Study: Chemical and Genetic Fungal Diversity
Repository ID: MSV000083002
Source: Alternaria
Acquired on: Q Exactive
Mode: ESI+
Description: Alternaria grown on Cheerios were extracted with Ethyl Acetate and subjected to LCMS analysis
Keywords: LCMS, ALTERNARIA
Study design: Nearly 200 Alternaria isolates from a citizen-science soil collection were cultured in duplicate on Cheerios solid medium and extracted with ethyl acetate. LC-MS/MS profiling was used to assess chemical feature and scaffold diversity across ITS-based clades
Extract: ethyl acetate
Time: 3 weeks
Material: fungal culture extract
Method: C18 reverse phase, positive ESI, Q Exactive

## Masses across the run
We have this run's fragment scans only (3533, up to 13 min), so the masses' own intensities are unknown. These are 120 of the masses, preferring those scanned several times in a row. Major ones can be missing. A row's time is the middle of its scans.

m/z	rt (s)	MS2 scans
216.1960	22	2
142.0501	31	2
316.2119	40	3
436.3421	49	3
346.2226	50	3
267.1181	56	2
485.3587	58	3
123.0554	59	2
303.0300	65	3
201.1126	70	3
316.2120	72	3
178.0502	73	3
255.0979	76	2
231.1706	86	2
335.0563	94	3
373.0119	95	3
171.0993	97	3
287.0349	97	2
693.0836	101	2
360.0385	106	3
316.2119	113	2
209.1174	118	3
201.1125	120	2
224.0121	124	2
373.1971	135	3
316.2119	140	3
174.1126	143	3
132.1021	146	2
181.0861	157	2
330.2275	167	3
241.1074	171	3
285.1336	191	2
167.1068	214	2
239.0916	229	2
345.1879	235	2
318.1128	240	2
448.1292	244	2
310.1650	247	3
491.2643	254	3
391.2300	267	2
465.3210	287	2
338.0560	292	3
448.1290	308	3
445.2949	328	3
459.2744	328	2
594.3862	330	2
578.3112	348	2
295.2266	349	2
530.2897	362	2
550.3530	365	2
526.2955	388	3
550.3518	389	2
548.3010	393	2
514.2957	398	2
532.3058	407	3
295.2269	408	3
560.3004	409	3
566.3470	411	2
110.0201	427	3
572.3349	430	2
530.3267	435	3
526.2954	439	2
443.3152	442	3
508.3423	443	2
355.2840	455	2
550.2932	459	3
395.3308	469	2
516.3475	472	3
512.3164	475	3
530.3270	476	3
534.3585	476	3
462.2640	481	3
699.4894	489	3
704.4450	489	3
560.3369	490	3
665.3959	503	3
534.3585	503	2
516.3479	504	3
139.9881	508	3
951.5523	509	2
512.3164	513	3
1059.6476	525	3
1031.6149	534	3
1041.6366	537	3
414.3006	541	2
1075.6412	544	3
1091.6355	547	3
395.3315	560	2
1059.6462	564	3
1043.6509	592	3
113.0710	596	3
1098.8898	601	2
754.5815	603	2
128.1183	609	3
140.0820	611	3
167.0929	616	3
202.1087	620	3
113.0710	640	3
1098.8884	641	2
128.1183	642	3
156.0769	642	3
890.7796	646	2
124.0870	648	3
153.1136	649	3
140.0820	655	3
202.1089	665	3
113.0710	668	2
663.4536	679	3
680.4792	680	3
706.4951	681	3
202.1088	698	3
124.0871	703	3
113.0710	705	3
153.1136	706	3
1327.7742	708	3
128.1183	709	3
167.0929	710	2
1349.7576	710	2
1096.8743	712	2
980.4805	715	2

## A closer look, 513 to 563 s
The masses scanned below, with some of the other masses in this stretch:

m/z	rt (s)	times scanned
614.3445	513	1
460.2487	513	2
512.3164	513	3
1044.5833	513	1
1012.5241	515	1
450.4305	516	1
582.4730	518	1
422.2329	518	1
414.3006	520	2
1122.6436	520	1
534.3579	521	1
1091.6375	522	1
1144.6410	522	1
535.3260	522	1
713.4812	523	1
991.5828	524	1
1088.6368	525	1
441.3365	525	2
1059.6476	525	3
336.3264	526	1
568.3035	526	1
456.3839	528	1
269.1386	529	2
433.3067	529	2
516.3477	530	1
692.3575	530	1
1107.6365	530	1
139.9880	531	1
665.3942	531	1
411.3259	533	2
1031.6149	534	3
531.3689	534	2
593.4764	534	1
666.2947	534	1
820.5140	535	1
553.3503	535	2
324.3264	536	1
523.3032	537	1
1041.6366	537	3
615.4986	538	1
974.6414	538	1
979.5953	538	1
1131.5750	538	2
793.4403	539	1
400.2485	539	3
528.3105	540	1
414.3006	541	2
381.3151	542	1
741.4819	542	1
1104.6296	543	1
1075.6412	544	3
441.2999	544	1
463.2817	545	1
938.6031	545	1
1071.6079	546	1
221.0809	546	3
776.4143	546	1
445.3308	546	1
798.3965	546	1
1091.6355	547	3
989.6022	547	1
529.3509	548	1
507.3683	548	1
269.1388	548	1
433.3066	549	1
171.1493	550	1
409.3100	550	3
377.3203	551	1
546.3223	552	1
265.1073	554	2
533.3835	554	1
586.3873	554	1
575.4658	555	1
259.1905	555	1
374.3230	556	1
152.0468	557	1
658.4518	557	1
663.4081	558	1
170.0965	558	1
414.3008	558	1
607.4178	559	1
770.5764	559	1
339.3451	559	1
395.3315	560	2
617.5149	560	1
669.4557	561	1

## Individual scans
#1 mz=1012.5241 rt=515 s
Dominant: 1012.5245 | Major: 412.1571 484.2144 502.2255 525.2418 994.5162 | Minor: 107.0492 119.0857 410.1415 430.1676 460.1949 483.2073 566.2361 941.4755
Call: Mass differences fit H2O to 994.5162. Fragments with one fitting formula: 119.0857 C9H11+, 107.0492 C7H7O+.

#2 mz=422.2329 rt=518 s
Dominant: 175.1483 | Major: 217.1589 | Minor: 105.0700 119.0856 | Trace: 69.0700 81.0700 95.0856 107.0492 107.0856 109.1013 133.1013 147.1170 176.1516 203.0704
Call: The ion is C26H32NO4+.
Assigned peaks: 217.1589 = C15H21O+ | 203.0704 = C12H11O3+ | 175.1483 = C13H19+ | 147.1170 = C11H15+ | 133.1013 = C10H13+ | 119.0856 = C9H11+ | 107.0856 = C8H11+ | 107.0492 = C7H7O+ | 105.0700 = C8H9+ | 95.0856 = C7H11+ | 81.0700 = C6H9+ | 69.0700 = C5H9+

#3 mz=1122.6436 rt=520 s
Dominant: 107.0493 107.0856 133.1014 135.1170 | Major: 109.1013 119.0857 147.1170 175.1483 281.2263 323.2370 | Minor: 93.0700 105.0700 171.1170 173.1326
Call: Fragments with one fitting formula: 173.1326 C13H17+, 171.1170 C13H15+, 147.1170 C11H15+, 135.1170 C10H15+, 133.1014 C10H13+, 119.0857 C9H11+, 109.1013 C8H13+, 107.0856 C8H11+, 107.0493 C7H7O+, 105.0700 C8H9+, 93.0700 C7H9+.

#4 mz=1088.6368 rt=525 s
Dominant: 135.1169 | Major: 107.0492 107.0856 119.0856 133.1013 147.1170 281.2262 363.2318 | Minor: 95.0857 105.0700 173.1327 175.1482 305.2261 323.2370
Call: Fragments with one fitting formula: 173.1327 C13H17+, 147.1170 C11H15+, 135.1169 C10H15+, 133.1013 C10H13+, 119.0856 C9H11+, 107.0856 C8H11+, 107.0492 C7H7O+, 105.0700 C8H9+, 95.0857 C7H11+.

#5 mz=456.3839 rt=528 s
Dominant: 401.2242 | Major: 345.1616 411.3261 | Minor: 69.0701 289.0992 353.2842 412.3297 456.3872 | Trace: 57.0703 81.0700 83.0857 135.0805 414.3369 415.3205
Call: Mass differences fit C2H7N to 411.3261. Fragments with one fitting formula: 135.0805 C9H11O+, 69.0701 C5H9+, 57.0703 C4H9+.

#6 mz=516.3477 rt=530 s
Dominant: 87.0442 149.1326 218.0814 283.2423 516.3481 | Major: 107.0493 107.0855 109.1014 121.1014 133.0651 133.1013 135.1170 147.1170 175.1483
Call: Formula only (level 4): ion C34H46NO3+; adduct uncertain.
Assigned peaks: 516.3481 = precursor | 283.2423 = C21H31+ | 218.0814 = C12H12NO3+ | 175.1483 = C13H19+ | 149.1326 = C11H17+ | 147.1170 = C11H15+ | 135.1170 = C10H15+ | 133.1013 = C10H13+ | 133.0651 = C9H9O+ | 109.1014 = C8H13+ | 107.0855 = C8H11+ | 107.0493 = C7H7O+ | 87.0442 = C4H7O2+

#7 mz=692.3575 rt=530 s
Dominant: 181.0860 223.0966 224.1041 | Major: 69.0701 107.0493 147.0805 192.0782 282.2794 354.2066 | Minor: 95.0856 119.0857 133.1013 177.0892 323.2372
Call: Fragments with one fitting formula: 133.1013 C10H13+, 119.0857 C9H11+, 107.0493 C7H7O+, 95.0856 C7H11+, 69.0701 C5H9+. Ranked ion formulas (unconfirmed): C43H50NO7+ 0.23.

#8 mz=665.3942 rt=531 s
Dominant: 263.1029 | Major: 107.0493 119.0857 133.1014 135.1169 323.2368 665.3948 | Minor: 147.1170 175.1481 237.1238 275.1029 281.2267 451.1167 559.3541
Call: Fragments with one fitting formula: 147.1170 C11H15+, 135.1169 C10H15+, 133.1014 C10H13+, 119.0857 C9H11+, 107.0493 C7H7O+.

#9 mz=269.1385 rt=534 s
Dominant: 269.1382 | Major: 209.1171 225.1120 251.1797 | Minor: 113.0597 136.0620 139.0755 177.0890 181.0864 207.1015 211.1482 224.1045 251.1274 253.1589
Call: Mass differences fit H2O to 251.1274, C2H4O2 to 209.1171. Fragments with one fitting formula: 139.0755 C8H11O2+, 113.0597 C6H9O2+.

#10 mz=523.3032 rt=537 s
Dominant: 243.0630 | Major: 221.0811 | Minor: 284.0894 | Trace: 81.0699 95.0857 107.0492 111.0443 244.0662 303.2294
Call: Tentative composition C30H44NaO6+.
Assigned peaks: 303.2294 = C18H32NaO2+ | 243.0630 = C12H12NaO4+ | 221.0811 = C12H13O4+ | 111.0443 = C6H7O2+ | 107.0492 = C7H7O+ | 81.0699 = C6H9+

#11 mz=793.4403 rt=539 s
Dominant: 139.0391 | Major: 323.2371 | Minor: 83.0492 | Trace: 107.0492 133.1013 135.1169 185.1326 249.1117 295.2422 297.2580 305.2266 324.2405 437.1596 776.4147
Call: Fragments with one fitting formula: 139.0391 C7H7O3+, 135.1169 C10H15+, 107.0492 C7H7O+, 83.0492 C5H7O+.

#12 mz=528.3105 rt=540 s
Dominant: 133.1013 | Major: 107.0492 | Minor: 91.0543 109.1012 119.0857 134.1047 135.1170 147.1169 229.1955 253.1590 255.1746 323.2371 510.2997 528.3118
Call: Likely formula C34H41NO4 ([M+H]+, ion C34H42NO4+).
Assigned peaks: 528.3118 = precursor | 510.2997 = C34H40NO3+ loss of H2O | 323.2371 = C23H31O+ | 255.1746 = C18H23O+ | 253.1590 = C18H21O+ | 229.1955 = C17H25+ | 147.1169 = C11H15+ | 135.1170 = C10H15+ | 133.1013 = C10H13+ | 119.0857 = C9H11+ | 109.1012 = C8H13+ | 107.0492 = C7H7O+ | 91.0543 = C7H7+
Possible structures for C34H41NO4 [M+H]+ (probability): Phomapyrrolidone B, CC1=CC2(C)C(=C(C)C3C4CC(C)CC(C)C4C4Oc5ccc(cc5)CC5C(O)=NC(=O)C5C(=O)C2C43)C1C, p=0.09 | CC1=CC2(C)C(=C(C)C3C4CC(C)CC(C)C4C4Oc5ccc(cc5)CC5(O)C=C(C(=O)C2C43)C(O)=N5)C1C, p=0.08 | C=CC(C)=CC1(C)C=C(C)C2C3CC(C)CC(C)C3C3Oc4ccc(cc4)CC4C(=O)NC(=O)C4C(=O)C1C32, p=0.04 | none of these, p=0.79

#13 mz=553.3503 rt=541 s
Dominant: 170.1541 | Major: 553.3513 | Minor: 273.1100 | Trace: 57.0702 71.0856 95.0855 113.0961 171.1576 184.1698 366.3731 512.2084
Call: Tentative composition C32H50NaO6+. This scan alone may not settle the call.

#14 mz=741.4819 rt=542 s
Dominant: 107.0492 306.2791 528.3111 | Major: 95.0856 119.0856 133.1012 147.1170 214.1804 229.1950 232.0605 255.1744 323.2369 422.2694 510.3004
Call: Fragments with one fitting formula: 147.1170 C11H15+, 133.1012 C10H13+, 119.0856 C9H11+, 107.0492 C7H7O+, 95.0856 C7H11+.

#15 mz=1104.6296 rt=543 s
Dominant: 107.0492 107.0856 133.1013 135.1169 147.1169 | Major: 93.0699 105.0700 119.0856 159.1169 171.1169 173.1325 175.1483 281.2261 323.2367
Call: Fragments with one fitting formula: 173.1325 C13H17+, 171.1169 C13H15+, 159.1169 C12H15+, 147.1169 C11H15+, 135.1169 C10H15+, 133.1013 C10H13+, 119.0856 C9H11+, 107.0856 C8H11+, 107.0492 C7H7O+, 105.0700 C8H9+, 93.0699 C7H9+.

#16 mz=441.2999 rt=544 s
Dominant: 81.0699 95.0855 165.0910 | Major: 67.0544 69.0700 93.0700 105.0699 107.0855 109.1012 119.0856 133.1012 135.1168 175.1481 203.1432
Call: [M+Na]+ of C26H42O4; best candidate, uncertain: Maxacalcitol, C=C1C(=CC=C2CCCC3(C)C2CCC3C(C)OCCC(C)(C)O)CC(O)CC1O.
Assigned peaks: 203.1432 = C14H19O+ | 175.1481 = C13H19+ | 165.0910 = C10H13O2+ | 135.1168 = C10H15+ | 133.1012 = C10H13+ | 119.0856 = C9H11+ | 109.1012 = C8H13+ | 107.0855 = C8H11+ | 105.0699 = C8H9+ | 95.0855 = C7H11+ | 93.0700 = C7H9+ | 81.0699 = C6H9+ | 69.0700 = C5H9+ | 67.0544 = C5H7+
Possible structures for C26H42O4 [M+Na]+ (probability): Maxacalcitol, C=C1C(=CC=C2CCCC3(C)C2CCC3C(C)OCCC(C)(C)O)CC(O)CC1O, p=0.54 | CCC1C(=O)C2C3CCC(C(C)CCC(=O)O)C3(C)CCC2C2(C)CCC(O)CC12, p=0.09 | C=C1C(=CC=C2CCCC3(C)C2CCC3C(C)COCC(C)(C)O)CC(O)CC1O, p=0.05 | CC1OC(O)C2C1C(O)CC1C3(C)CCC4C(C)(C)CCCC4(C)C3CC(=O)C21C, p=0.04 | none of these, p=0.28

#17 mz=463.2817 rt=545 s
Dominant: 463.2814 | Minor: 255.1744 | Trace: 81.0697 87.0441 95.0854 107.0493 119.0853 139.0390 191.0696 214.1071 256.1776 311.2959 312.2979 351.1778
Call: Appears at about the same time as scan 16, and the two masses fit one molecule, C26H42O4, as [M+Na]+ there and [M+2Na-H]+ here. Without that clue: Tentative composition C28H40NaO4+. This ion alone may not settle the call.
Assigned peaks: 463.2814 = precursor | 255.1744 = C18H23O+ | 191.0696 = C11H11O3+ | 139.0390 = C7H7O3+ | 119.0853 = C9H11+ | 107.0493 = C7H7O+ | 95.0854 = C7H11+ | 87.0441 = C4H7O2+ | 81.0697 = C6H9+

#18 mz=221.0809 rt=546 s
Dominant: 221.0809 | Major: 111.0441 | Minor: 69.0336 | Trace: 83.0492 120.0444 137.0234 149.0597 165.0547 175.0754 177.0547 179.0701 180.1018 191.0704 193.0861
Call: The ion is C12H13O4+.
Assigned peaks: 221.0809 = precursor | 193.0861 = C11H13O3+ loss of CO | 191.0704 = C11H11O3+ loss of CH2O | 179.0701 = C10H11O3+ loss of C2H2O | 177.0547 = C10H9O3+ loss of C2H4O | 175.0754 = C11H11O2+ loss of CH2O2 | 165.0547 = C9H9O3+ loss of C3H4O | 149.0597 = C9H9O2+ loss of C3H4O2 | 137.0234 = C7H5O3+ loss of C5H8O | 111.0441 = C6H7O2+ loss of C6H6O2 | 83.0492 = C5H7O+ loss of C7H6O3 | 69.0336 = C4H5O+ loss of C8H8O3

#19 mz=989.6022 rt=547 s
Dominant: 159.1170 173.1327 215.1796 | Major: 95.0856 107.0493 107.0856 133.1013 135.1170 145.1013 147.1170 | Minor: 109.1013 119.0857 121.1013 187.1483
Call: Fragments with one fitting formula: 173.1327 C13H17+, 159.1170 C12H15+, 147.1170 C11H15+, 145.1013 C11H13+, 135.1170 C10H15+, 133.1013 C10H13+, 119.0857 C9H11+, 109.1013 C8H13+, 107.0856 C8H11+, 107.0493 C7H7O+, 95.0856 C7H11+.

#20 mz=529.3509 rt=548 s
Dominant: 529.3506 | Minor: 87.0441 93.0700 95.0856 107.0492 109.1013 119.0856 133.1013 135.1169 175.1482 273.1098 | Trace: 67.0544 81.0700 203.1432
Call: Tentative composition C30H50NaO6+. This scan alone may not settle the call.
Assigned peaks: 529.3506 = precursor | 273.1098 = C14H18NaO4+ | 203.1432 = C14H19O+ | 175.1482 = C13H19+ | 135.1169 = C10H15+ | 133.1013 = C10H13+ | 119.0856 = C9H11+ | 109.1013 = C8H13+ | 107.0492 = C7H7O+ | 95.0856 = C7H11+ | 93.0700 = C7H9+ | 87.0441 = C4H7O2+ | 81.0700 = C6H9+ | 67.0544 = C5H7+

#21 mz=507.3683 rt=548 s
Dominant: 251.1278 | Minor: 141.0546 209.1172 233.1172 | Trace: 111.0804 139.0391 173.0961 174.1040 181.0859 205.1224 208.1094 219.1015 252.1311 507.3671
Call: Tentative composition C30H51O6+.
Assigned peaks: 507.3671 = precursor | 251.1278 = C14H19O4+ | 233.1172 = C14H17O3+ | 209.1172 = C12H17O3+ | 205.1224 = C13H17O2+ | 181.0859 = C10H13O3+ | 141.0546 = C7H9O3+ | 111.0804 = C7H11O+

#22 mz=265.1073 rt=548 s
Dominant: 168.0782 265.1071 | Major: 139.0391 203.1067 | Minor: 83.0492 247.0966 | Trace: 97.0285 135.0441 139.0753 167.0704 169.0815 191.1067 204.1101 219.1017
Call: The ion is C14H17O5+.
Assigned peaks: 265.1071 = precursor | 247.0966 = C14H15O4+ loss of H2O | 219.1017 = C13H15O3+ loss of CH2O2 | 203.1067 = C13H15O2+ loss of CH2O3 | 168.0782 = C9H12O3+• | 167.0704 = C9H11O3+ loss of C5H6O2 | 139.0753 = C8H11O2+ loss of C6H6O3 | 139.0391 = C7H7O3+ loss of C7H10O2 | 135.0441 = C8H7O2+ loss of C6H10O3 | 97.0285 = C5H5O2+ loss of C9H12O3 | 83.0492 = C5H7O+ loss of C9H10O4

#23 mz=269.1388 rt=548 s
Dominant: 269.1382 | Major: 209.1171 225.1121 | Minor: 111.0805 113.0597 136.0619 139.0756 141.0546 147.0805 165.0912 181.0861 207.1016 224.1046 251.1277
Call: Formula only (level 4): ion C14H21O5+; adduct uncertain.
Assigned peaks: 269.1382 = precursor | 251.1277 = C14H19O4+ loss of H2O | 225.1121 = C12H17O4+ loss of C2H4O | 224.1046 = C12H16O4+• | 209.1171 = C12H17O3+ loss of C2H4O2 | 207.1016 = C12H15O3+ loss of C2H6O2 | 181.0861 = C10H13O3+ loss of C4H8O2 | 165.0912 = C10H13O2+ loss of C4H8O3 | 147.0805 = C10H11O+ loss of C4H10O4 | 141.0546 = C7H9O3+ loss of C7H12O2 | 139.0756 = C8H11O2+ loss of C6H10O3 | 113.0597 = C6H9O2+ loss of C8H12O3 | 111.0805 = C7H11O+ loss of C7H10O4

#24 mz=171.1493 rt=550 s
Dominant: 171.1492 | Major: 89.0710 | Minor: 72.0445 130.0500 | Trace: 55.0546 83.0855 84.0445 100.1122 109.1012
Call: Likely formula C9H18N2O ([M+H]+, ion C9H19N2O+).
Assigned peaks: 171.1492 = precursor | 100.1122 = C6H14N+ loss of C3H5NO | 89.0710 = C3H9N2O+ loss of C6H10 | 84.0445 = C4H6NO+ loss of C5H13N | 83.0855 = C6H11+ loss of C3H8N2O | 72.0445 = C3H6NO+ loss of C6H13N | 55.0546 = C4H7+ loss of C5H12N2O
Possible structures for C9H18N2O [M+H]+ (probability): 3-Cyclohexyl-1,1-dimethylurea, CN(C)C(=O)NC1CCCCC1, p=0.14 | none of these, p=0.86

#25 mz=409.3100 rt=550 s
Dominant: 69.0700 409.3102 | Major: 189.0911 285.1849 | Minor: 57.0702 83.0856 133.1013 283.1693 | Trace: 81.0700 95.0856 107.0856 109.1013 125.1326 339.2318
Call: Likely formula C28H40O2 ([M+H]+, ion C28H41O2+). Class: Steroids and steroid derivatives.
Assigned peaks: 409.3102 = precursor | 339.2318 = C23H31O2+ loss of C5H10 | 285.1849 = C19H25O2+ loss of C9H16 | 283.1693 = C19H23O2+ loss of C9H18 | 189.0911 = C12H13O2+ | 133.1013 = C10H13+ | 125.1326 = C9H17+ | 109.1013 = C8H13+ | 107.0856 = C8H11+ | 95.0856 = C7H11+ | 83.0856 = C6H11+ | 81.0700 = C6H9+ | 69.0700 = C5H9+ | 57.0702 = C4H9+
Possible structures for C28H40O2 [M+H]+ (probability): ganodesterone, CC(C)C(C)C=CC(C)C1CCC2C3=CC(=O)C4=CC(=O)CCC4(C)C3CCC21C, p=0.14 | CC(C)C(C)C=CC(C)C1CCC2C3=C(CCC21C)C1(C)CCC(=O)CC1=CC3=O (in silico), p=0.10 | none of these, p=0.76

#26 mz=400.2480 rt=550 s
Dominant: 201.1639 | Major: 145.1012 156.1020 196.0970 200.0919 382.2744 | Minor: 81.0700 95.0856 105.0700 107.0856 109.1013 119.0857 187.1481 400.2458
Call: Likely formula C24H33NO4 ([M+H]+, ion C24H34NO4+).
Assigned peaks: 400.2458 = precursor | 201.1639 = C15H21+ loss of C9H13NO4 | 200.0919 = C9H14NO4+ | 196.0970 = C10H14NO3+ | 187.1481 = C14H19+ | 156.1020 = C8H14NO2+ | 145.1012 = C11H13+ | 119.0857 = C9H11+ | 109.1013 = C8H13+ | 107.0856 = C8H11+ | 105.0700 = C8H9+ | 95.0856 = C7H11+ | 81.0700 = C6H9+
Possible structures for C24H33NO4 [M+H]+ (probability): CC=CC=CC1C=CC2CC(C)CCC2C1(C)C(=O)C1C(=O)NC(C(C)O)C1=O, p=0.17 | CC=CC=CC1C=CC2CC(C)CCC2C1(C)C(=O)C1=C(O)C(CO)N(C)C1=O (in silico), p=0.07 | none of these, p=0.76

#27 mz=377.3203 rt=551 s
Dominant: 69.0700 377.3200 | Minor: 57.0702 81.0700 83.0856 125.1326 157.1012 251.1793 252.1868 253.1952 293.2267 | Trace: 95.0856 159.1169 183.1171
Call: The ion is C28H41+. Class: Steroids and steroid derivatives.
Assigned peaks: 377.3200 = precursor | 293.2267 = C22H29+ loss of C6H12 | 253.1952 = C19H25+ loss of C9H16 | 252.1868 = C19H24+• | 251.1793 = C19H23+ loss of C9H18 | 183.1171 = C14H15+ loss of C14H26 | 159.1169 = C12H15+ | 157.1012 = C12H13+ | 125.1326 = C9H17+ | 95.0856 = C7H11+ | 83.0856 = C6H11+ | 81.0700 = C6H9+ | 69.0700 = C5H9+ | 57.0702 = C4H9+

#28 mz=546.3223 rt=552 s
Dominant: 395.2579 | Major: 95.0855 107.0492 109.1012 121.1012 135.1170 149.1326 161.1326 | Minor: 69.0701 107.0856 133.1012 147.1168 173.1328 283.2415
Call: Tentative composition C34H44NO5+. This ion alone may not settle the call.
Assigned peaks: 395.2579 = C26H35O3+ loss of C8H9NO2 | 283.2415 = C21H31+ | 173.1328 = C13H17+ | 161.1326 = C12H17+ | 149.1326 = C11H17+ | 147.1168 = C11H15+ | 135.1170 = C10H15+ | 133.1012 = C10H13+ | 109.1012 = C8H13+ | 107.0856 = C8H11+ | 107.0492 = C7H7O+ | 95.0855 = C7H11+ | 69.0701 = C5H9+

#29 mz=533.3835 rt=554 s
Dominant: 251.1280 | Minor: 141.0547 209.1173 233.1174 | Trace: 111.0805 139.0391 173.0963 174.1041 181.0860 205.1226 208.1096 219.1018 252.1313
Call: The ion is C32H53O6+.
Assigned peaks: 251.1280 = C14H19O4+ | 233.1174 = C14H17O3+ | 209.1173 = C12H17O3+ | 205.1226 = C13H17O2+ | 181.0860 = C10H13O3+ | 141.0547 = C7H9O3+ | 111.0805 = C7H11O+

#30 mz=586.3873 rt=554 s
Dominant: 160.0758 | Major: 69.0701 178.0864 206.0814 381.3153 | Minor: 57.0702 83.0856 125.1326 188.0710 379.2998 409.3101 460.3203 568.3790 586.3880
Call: Fragments with one fitting formula: 125.1326 C9H17+, 83.0856 C6H11+, 69.0701 C5H9+, 57.0702 C4H9+. Ranked ion formulas (unconfirmed): C38H52NO4+ 0.25.

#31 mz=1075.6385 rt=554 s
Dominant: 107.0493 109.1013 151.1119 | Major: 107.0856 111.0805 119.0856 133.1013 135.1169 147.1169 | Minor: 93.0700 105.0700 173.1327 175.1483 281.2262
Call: Fragments with one fitting formula: 173.1327 C13H17+, 151.1119 C10H15O+, 147.1169 C11H15+, 135.1169 C10H15+, 133.1013 C10H13+, 119.0856 C9H11+, 111.0805 C7H11O+, 109.1013 C8H13+, 107.0856 C8H11+, 107.0493 C7H7O+, 105.0700 C8H9+, 93.0700 C7H9+.

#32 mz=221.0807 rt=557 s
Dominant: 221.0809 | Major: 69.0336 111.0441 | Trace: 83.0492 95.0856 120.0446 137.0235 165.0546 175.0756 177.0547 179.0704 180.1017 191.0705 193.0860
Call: The ion is C12H13O4+.
Assigned peaks: 221.0809 = precursor | 193.0860 = C11H13O3+ loss of CO | 191.0705 = C11H11O3+ loss of CH2O | 179.0704 = C10H11O3+ loss of C2H2O | 177.0547 = C10H9O3+ loss of C2H4O | 175.0756 = C11H11O2+ loss of CH2O2 | 165.0546 = C9H9O3+ loss of C3H4O | 137.0235 = C7H5O3+ loss of C5H8O | 111.0441 = C6H7O2+ loss of C6H6O2 | 83.0492 = C5H7O+ loss of C7H6O3 | 69.0336 = C4H5O+ loss of C8H8O3

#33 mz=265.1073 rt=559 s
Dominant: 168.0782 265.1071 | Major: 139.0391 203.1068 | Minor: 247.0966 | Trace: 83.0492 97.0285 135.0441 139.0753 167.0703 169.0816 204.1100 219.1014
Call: The ion is C14H17O5+.
Assigned peaks: 265.1071 = precursor | 247.0966 = C14H15O4+ loss of H2O | 219.1014 = C13H15O3+ loss of CH2O2 | 203.1068 = C13H15O2+ loss of CH2O3 | 168.0782 = C9H12O3+• | 167.0703 = C9H11O3+ loss of C5H6O2 | 139.0753 = C8H11O2+ loss of C6H6O3 | 139.0391 = C7H7O3+ loss of C7H10O2 | 83.0492 = C5H7O+ loss of C9H10O4

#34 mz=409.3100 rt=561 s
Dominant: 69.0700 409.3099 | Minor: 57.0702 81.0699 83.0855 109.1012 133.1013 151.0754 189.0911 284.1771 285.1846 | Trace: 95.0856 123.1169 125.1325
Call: Likely formula C28H40O2 ([M+H]+, ion C28H41O2+). Class: Steroids and steroid derivatives.
Assigned peaks: 409.3099 = precursor | 285.1846 = C19H25O2+ loss of C9H16 | 284.1771 = C19H24O2+• | 189.0911 = C12H13O2+ | 151.0754 = C9H11O2+ | 133.1013 = C10H13+ | 125.1325 = C9H17+ | 123.1169 = C9H15+ | 109.1012 = C8H13+ | 95.0856 = C7H11+ | 83.0855 = C6H11+ | 81.0699 = C6H9+ | 69.0700 = C5H9+ | 57.0702 = C4H9+
Possible structures for C28H40O2 [M+H]+ (probability): ganodesterone, CC(C)C(C)C=CC(C)C1CCC2C3=CC(=O)C4=CC(=O)CCC4(C)C3CCC21C, p=0.14 | CC(C)C(C)C=CC(C)C1CCC2C3=C(CCC21C)C1(C)CCC(=O)CC1=CC3=O (in silico), p=0.10 | none of these, p=0.76

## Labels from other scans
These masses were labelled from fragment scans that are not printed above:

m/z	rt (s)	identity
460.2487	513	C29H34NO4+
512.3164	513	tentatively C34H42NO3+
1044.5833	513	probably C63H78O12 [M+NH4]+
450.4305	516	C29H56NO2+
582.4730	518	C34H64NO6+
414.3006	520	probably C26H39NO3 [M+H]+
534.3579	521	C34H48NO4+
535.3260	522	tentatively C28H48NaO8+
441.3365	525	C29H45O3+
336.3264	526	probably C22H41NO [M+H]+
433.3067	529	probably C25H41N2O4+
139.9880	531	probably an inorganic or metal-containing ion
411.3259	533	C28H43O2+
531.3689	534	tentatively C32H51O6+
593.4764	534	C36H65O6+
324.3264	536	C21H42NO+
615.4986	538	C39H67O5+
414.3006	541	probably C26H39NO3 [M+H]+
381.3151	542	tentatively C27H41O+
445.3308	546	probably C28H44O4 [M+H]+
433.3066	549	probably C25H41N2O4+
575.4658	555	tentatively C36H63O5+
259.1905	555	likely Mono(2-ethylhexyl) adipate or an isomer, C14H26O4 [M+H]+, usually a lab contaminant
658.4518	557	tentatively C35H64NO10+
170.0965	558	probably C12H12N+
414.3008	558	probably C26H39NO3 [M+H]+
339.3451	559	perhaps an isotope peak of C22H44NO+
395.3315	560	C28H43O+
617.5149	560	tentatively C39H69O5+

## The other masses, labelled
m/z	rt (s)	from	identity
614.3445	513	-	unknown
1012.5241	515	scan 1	unknown
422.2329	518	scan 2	C26H32NO4+
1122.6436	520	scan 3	unknown
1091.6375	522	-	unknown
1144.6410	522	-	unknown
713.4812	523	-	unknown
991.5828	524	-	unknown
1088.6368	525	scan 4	unknown
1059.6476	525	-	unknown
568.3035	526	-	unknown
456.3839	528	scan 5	unknown
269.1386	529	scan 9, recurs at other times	unknown (perhaps background, or a peak's tail)
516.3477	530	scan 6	C34H46NO3+
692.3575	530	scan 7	unknown
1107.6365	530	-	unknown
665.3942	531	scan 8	unknown
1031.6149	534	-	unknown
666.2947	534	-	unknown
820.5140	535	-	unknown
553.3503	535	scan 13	tentatively C32H50NaO6+
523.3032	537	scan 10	tentatively C30H44NaO6+
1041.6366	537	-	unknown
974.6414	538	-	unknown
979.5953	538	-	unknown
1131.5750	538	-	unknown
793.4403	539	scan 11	unknown
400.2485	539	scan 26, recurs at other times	probably C24H33NO4 [M+H]+ (perhaps background, or a peak's tail)
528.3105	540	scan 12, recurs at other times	probably C34H41NO4 [M+H]+ (perhaps background, or a peak's tail)
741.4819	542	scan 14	unknown
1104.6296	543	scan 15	unknown
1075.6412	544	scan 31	unknown
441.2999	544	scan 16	tentatively Maxacalcitol, C26H42O4 [M+Na]+
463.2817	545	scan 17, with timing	tentatively C28H40NaO4+, though it may just be [M+2Na-H]+ of the molecule that gives 441.2999 (tentatively Maxacalcitol)
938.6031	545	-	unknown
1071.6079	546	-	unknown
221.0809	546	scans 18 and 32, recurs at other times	C12H13O4+ (perhaps background, or a peak's tail)
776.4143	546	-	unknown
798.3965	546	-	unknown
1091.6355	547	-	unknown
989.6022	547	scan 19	unknown
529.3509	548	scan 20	tentatively C30H50NaO6+
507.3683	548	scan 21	tentatively C30H51O6+
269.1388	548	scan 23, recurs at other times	C14H21O5+ (perhaps background, or a peak's tail)
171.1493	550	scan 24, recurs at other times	probably C9H18N2O [M+H]+ (perhaps background, or a peak's tail)
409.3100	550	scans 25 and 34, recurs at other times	probably C28H40O2 [M+H]+ (perhaps background, or a peak's tail)
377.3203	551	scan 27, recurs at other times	C28H41+ (perhaps background, or a peak's tail)
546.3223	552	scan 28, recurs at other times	tentatively C34H44NO5+ (perhaps background, or a peak's tail)
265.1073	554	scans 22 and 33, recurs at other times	C14H17O5+ (perhaps background, or a peak's tail)
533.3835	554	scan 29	C32H53O6+
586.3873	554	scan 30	unknown
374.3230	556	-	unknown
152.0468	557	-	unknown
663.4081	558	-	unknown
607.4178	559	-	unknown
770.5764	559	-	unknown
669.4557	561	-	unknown